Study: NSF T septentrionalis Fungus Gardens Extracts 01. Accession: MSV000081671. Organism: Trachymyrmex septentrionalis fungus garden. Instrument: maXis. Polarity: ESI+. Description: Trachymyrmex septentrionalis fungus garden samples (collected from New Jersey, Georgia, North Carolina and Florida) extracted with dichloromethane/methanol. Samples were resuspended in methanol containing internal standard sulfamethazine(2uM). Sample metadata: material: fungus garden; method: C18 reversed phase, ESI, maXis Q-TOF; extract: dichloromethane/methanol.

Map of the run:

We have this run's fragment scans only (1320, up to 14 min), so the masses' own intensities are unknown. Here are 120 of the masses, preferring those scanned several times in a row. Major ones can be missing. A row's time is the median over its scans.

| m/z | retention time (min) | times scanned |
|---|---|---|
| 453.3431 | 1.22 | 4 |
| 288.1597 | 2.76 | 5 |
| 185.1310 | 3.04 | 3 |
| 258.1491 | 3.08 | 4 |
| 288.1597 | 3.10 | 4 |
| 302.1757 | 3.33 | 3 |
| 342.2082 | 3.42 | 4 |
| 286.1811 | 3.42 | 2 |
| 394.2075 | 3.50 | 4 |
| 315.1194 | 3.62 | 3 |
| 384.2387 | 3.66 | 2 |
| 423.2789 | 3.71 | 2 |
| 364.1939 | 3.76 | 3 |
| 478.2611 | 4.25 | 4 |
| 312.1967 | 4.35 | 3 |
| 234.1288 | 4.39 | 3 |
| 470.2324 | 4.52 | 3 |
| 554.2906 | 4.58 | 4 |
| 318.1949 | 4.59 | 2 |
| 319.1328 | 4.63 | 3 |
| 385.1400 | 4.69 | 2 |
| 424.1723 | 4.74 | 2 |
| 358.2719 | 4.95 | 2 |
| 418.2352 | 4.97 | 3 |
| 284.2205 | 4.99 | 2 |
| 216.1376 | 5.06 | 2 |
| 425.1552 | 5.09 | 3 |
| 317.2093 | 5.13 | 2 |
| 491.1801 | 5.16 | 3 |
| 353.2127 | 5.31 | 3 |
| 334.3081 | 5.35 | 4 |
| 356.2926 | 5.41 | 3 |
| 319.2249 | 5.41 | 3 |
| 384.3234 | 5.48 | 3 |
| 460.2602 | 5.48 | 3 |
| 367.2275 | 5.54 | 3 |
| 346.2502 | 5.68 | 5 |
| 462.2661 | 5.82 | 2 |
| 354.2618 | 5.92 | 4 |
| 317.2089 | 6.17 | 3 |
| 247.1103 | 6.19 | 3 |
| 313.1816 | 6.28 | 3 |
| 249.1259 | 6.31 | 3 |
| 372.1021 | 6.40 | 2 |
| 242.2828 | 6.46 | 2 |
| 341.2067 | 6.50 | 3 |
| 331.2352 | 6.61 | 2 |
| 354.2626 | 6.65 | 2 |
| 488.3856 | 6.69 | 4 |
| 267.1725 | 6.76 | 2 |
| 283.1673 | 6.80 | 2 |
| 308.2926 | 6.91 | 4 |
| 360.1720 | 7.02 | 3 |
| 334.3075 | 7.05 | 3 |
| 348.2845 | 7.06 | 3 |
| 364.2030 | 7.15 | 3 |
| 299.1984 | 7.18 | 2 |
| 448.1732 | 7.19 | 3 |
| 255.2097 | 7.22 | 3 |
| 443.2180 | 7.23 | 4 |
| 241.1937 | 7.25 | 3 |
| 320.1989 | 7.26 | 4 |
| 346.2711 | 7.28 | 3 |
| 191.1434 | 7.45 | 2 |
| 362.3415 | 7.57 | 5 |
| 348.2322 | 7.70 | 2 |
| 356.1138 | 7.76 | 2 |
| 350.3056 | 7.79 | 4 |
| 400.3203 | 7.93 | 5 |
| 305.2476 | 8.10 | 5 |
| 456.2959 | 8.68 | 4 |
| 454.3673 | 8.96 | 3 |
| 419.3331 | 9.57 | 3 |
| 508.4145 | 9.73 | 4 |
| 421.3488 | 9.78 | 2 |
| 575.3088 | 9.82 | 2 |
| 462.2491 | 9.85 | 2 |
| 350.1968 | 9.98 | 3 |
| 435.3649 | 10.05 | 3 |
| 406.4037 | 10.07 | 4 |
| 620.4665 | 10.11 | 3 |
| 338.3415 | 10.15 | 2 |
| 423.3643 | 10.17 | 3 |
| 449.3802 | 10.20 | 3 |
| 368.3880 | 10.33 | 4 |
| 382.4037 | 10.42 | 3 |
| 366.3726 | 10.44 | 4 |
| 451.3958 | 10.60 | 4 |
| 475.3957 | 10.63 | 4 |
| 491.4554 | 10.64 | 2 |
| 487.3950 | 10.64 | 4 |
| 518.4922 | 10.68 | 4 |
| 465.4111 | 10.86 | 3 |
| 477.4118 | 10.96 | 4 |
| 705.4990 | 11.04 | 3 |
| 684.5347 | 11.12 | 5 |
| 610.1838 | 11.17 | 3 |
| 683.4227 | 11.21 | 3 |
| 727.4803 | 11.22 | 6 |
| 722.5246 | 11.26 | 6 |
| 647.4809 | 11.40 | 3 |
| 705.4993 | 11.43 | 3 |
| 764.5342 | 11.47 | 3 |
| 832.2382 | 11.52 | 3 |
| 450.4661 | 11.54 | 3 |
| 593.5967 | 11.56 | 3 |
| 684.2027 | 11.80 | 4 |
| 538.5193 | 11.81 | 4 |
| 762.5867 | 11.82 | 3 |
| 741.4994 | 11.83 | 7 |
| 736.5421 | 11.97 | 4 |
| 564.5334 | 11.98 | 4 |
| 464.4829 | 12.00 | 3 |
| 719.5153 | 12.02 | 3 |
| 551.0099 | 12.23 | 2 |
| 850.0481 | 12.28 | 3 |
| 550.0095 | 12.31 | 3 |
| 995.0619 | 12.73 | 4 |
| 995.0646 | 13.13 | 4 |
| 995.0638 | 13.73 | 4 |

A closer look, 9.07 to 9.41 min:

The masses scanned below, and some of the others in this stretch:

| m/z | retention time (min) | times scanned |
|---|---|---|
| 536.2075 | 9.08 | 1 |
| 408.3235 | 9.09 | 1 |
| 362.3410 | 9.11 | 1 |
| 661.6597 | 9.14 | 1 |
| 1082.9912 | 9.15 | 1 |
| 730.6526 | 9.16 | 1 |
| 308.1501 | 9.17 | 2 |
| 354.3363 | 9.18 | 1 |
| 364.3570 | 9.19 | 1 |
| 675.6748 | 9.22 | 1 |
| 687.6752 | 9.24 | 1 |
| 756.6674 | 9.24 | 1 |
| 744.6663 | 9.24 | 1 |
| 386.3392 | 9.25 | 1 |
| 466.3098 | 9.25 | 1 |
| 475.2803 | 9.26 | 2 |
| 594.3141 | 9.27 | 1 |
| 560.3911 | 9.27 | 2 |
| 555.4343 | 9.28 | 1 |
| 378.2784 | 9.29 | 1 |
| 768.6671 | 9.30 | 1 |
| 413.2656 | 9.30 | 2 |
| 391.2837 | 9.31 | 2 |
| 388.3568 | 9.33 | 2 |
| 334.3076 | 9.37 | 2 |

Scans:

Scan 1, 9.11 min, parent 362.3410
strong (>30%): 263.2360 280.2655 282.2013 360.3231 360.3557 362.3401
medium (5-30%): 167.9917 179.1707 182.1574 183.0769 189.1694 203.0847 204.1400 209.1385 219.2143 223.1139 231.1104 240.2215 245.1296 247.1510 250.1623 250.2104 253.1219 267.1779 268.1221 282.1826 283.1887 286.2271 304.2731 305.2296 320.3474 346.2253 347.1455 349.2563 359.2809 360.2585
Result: Tentative composition C24H44NO+. Much of the strong signal is not assigned to this ion.

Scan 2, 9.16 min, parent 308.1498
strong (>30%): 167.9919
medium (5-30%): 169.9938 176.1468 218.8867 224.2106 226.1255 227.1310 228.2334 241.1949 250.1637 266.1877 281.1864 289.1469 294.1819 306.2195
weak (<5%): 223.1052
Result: Tentative composition C17H26NS2+. This scan alone may not settle the call. Much of the strong signal is not assigned to this ion.

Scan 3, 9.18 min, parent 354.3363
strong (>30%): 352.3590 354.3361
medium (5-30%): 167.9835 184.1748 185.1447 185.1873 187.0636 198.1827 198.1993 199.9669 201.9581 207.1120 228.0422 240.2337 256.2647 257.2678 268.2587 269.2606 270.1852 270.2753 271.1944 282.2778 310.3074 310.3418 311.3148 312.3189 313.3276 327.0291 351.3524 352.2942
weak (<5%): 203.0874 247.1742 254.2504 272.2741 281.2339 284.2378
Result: Tentative composition C22H44NO2+. This scan alone may not settle the call.

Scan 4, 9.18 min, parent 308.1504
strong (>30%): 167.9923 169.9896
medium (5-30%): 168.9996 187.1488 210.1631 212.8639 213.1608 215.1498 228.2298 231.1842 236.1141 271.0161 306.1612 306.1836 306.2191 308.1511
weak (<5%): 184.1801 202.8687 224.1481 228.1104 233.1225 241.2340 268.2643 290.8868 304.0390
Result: Tentative composition C17H26NS2+. This scan alone may not settle the call.

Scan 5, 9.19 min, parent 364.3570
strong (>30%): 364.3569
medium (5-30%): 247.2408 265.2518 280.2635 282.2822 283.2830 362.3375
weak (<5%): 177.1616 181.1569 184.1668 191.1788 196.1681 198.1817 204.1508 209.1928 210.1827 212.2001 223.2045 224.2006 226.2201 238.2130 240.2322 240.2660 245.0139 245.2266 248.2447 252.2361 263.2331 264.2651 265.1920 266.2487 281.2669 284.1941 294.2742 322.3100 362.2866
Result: Tentative composition C24H46NO+.

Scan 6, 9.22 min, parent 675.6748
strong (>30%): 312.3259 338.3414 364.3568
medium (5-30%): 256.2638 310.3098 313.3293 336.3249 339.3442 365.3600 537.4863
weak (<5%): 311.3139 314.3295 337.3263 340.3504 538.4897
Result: Tentative composition C44H87N2O2+. This scan alone may not settle the call.
Assigned peaks:
  256.2638 = C16H34NO+
  310.3098 = C20H40NO+
  312.3259 = C20H42NO+
  336.3249 = C22H42NO+
  338.3414 = C22H44NO+
  364.3568 = C24H46NO+

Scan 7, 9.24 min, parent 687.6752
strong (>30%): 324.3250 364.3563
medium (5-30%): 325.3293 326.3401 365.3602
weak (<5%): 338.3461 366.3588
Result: Formula candidates: C45H87N2O2+, score 0.56. Assuming C45H87N2O2+: assigned ions: 364.3563 C24H46NO+, 326.3401 C21H44NO+, 324.3250 C21H42NO+. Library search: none.

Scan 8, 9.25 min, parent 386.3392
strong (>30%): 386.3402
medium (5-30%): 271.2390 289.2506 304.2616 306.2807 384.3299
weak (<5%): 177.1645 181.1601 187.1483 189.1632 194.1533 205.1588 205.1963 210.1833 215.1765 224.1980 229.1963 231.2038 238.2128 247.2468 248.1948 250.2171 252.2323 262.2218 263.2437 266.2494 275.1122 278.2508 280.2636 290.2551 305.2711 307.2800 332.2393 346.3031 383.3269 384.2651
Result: Tentative composition C26H44NO+. This scan alone may not settle the call.

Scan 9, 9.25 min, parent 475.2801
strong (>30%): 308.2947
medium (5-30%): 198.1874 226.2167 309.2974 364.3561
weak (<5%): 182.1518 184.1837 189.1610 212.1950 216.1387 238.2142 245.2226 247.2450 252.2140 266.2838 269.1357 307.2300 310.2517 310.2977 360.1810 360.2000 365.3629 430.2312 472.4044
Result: Formula candidates: C26H39N2O6+, score 0.16. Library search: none.

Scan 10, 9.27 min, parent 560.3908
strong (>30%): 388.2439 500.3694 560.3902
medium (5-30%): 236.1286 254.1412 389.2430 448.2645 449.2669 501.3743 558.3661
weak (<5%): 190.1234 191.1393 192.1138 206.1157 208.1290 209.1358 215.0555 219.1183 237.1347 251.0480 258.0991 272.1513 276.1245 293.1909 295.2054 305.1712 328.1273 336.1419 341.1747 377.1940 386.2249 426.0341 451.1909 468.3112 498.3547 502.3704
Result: C31H55NNaO6+; most likely C31H55NO6 as [M+Na]+. No structure assigned.
Assigned peaks:
  190.1234 = C12H16NO+
  236.1286 = C13H18NO3+
  293.1909 = C21H25O+
  295.2054 = C21H27O+
  305.1712 = C16H26NaO4+
  336.1419 = C15H23NNaO6+
  377.1940 = C19H30NaO6+ (C12H25N lost)
  388.2439 = C21H35NNaO4+ (C10H20O2 lost)
  448.2645 = C23H39NNaO6+ (C8H16 lost)
  498.3547 = C29H49NNaO4+ (C2H6O2 lost)
  500.3694 = C29H51NNaO4+ (C2H4O2 lost)
  560.3902 = precursor

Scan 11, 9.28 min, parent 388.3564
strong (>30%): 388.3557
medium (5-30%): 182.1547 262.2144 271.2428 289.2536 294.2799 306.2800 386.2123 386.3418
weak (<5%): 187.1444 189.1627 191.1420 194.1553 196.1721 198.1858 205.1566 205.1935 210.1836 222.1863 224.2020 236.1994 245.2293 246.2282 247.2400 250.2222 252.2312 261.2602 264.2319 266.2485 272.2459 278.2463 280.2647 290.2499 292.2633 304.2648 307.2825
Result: Tentative composition C26H46NO+. This scan alone may not settle the call.

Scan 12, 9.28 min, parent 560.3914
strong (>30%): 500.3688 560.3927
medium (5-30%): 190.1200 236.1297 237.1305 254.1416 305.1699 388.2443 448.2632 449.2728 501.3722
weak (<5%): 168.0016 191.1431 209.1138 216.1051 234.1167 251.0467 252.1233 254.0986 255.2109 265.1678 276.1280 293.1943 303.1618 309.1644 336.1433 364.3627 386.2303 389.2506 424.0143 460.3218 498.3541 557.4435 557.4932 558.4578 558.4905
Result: C31H55NNaO6+; most likely C31H55NO6 as [M+Na]+. No structure assigned. Class: Fatty Acyls. This scan alone may not settle the call.
Assigned peaks:
  190.1200 = C10H17NNaO+
  191.1431 = C13H19O+
  209.1138 = C10H18NaO3+
  252.1233 = C13H18NO4+
  254.0986 = C10H17NNaO5+
  255.2109 = C19H27+
  293.1943 = C14H29O6+
  386.2303 = C21H33NNaO4+ (C10H22O2 lost)
  388.2443 = C21H35NNaO4+ (C10H20O2 lost)
  449.2728 = C23H40NNaO6+•
  498.3541 = C29H49NNaO4+ (C2H6O2 lost)
  500.3688 = C29H51NNaO4+ (C2H4O2 lost)
  560.3927 = precursor

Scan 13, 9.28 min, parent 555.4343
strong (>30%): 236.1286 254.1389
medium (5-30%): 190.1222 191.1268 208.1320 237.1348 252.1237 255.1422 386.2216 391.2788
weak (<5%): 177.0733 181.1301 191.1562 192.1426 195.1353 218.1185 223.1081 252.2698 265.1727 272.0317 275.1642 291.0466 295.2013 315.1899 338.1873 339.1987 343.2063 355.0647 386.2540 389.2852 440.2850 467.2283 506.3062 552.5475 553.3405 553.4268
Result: Appears at about the same time as scan 10, and the two masses fit one molecule, C31H55NO6, as [M+Na]+ there and [M+NH4]+ here. So this ion is probably C31H59N2O6+.
Assigned peaks:
  190.1222 = C12H16NO+
  191.1268 = C9H19O4+
  223.1081 = C11H15N2O3+
  236.1286 = C13H18NO3+
  252.1237 = C13H18NO4+
  254.1389 = C13H20NO4+
  391.2788 = C19H39N2O6+ (C12H20 lost)

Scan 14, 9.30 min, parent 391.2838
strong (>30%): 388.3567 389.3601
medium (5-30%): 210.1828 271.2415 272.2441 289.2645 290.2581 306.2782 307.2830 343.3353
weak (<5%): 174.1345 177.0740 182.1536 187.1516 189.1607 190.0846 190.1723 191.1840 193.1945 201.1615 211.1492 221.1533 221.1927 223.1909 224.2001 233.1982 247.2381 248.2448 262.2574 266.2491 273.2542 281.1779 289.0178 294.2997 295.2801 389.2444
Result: Tentative composition C24H39O4+. Much of the strong signal is not assigned to this ion.

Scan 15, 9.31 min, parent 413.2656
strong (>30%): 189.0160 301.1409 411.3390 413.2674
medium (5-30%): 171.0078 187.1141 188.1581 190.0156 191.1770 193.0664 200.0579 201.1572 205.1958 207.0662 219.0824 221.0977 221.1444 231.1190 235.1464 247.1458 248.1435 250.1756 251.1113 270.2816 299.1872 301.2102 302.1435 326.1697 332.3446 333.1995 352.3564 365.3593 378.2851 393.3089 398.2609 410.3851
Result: [M+Na]+ of C24H38O4; a weak lead is Diisooctyl phthalate, CC(C)CCCCCOC(=O)c1ccccc1C(=O)OCCCCCC(C)C or something close to it. Class: Benzene and substituted derivatives.
Assigned peaks:
  189.0160 = C8H6NaO4+
  205.1958 = C15H25+
  301.1409 = C16H22NaO4+ (C8H16 lost)
  413.2674 = precursor

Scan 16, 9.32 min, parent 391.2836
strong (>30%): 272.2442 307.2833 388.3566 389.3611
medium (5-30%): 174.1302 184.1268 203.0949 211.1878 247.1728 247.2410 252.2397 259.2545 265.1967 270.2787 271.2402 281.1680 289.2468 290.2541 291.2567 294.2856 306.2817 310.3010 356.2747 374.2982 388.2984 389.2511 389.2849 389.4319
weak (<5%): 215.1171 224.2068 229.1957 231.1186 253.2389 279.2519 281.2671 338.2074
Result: Appears at about the same time as scan 15, and the two masses fit one molecule, C24H38O4, as [M+Na]+ there and [M+H]+ here. That would make the ion C24H39O4+.

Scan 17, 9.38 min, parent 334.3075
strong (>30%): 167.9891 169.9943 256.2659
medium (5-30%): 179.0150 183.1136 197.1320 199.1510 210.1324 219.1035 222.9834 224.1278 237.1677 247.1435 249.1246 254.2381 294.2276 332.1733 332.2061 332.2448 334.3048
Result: Tentative composition C20H41NNaO+. Another ion of the same compound would help confirm this. Much of the strong signal is not assigned to this ion.

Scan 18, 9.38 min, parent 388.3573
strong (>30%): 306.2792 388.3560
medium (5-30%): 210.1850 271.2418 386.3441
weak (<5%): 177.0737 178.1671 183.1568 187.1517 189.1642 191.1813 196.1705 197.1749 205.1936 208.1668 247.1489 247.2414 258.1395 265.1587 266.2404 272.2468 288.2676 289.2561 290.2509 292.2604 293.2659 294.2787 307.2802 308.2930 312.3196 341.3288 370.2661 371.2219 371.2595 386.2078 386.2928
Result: C26H46NO+; most likely C26H45NO as [M+H]+. No structure assigned.
Assigned peaks:
  189.1642 = C14H21+ (C12H25NO lost)
  210.1850 = C13H24NO+ (C13H22 lost)
  247.2414 = C18H31+ (C8H15NO lost)
  271.2418 = C20H31+ (C6H15NO lost)
  288.2676 = C20H34N+ (C6H12O lost)
  294.2787 = C19H36NO+ (C7H10 lost)
  306.2792 = C20H36NO+ (C6H10 lost)
  308.2930 = C20H38NO+ (C6H8 lost)
  388.3560 = precursor

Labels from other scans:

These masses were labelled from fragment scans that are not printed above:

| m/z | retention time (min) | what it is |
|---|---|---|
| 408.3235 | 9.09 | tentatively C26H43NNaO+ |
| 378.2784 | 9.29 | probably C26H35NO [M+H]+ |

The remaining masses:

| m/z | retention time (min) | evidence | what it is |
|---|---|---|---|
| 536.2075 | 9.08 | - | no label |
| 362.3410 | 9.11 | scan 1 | tentatively C24H44NO+ (the spectrum may be mixed) |
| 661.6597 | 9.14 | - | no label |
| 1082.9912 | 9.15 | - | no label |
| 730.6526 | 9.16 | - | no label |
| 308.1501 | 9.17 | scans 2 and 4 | tentatively C17H26NS2+ (the spectrum may be mixed) |
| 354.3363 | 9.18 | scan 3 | tentatively C22H44NO2+ |
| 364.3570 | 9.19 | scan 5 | tentatively C24H46NO+ |
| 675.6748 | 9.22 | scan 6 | tentatively C44H87N2O2+ |
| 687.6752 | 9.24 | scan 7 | no label |
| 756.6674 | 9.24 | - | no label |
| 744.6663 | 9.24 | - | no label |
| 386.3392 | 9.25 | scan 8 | tentatively C26H44NO+ |
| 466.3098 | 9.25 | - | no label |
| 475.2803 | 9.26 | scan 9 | no label |
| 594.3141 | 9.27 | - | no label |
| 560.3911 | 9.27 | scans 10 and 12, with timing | probably [M+Na]+ of the molecule that gives 555.4343 (C31H55NO6) |
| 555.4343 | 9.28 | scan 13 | probably C31H55NO6 [M+NH4]+ |
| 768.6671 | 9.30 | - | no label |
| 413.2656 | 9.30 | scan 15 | tentatively Diisooctyl phthalate or an isomer, C24H38O4 [M+Na]+, usually a lab contaminant |
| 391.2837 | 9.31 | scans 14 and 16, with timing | probably [M+H]+ of the molecule that gives 413.2656 (tentatively Diisooctyl phthalate or an isomer), usually a lab contaminant |
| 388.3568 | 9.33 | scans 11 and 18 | probably C26H45NO [M+H]+ |
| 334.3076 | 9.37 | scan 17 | tentatively C20H41NNaO+ (the spectrum may be mixed) |

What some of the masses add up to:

- At 9.28 min, 2 masses probably come from one molecule, C31H55NO6: 555.4343 [M+NH4]+ and 560.3911 [M+Na]+.
- At 9.30 min, 2 masses probably come from one molecule, tentatively Diisooctyl phthalate or an isomer (C24H38O4), usually a lab contaminant: 413.2656 [M+Na]+ and 391.2837 [M+H]+.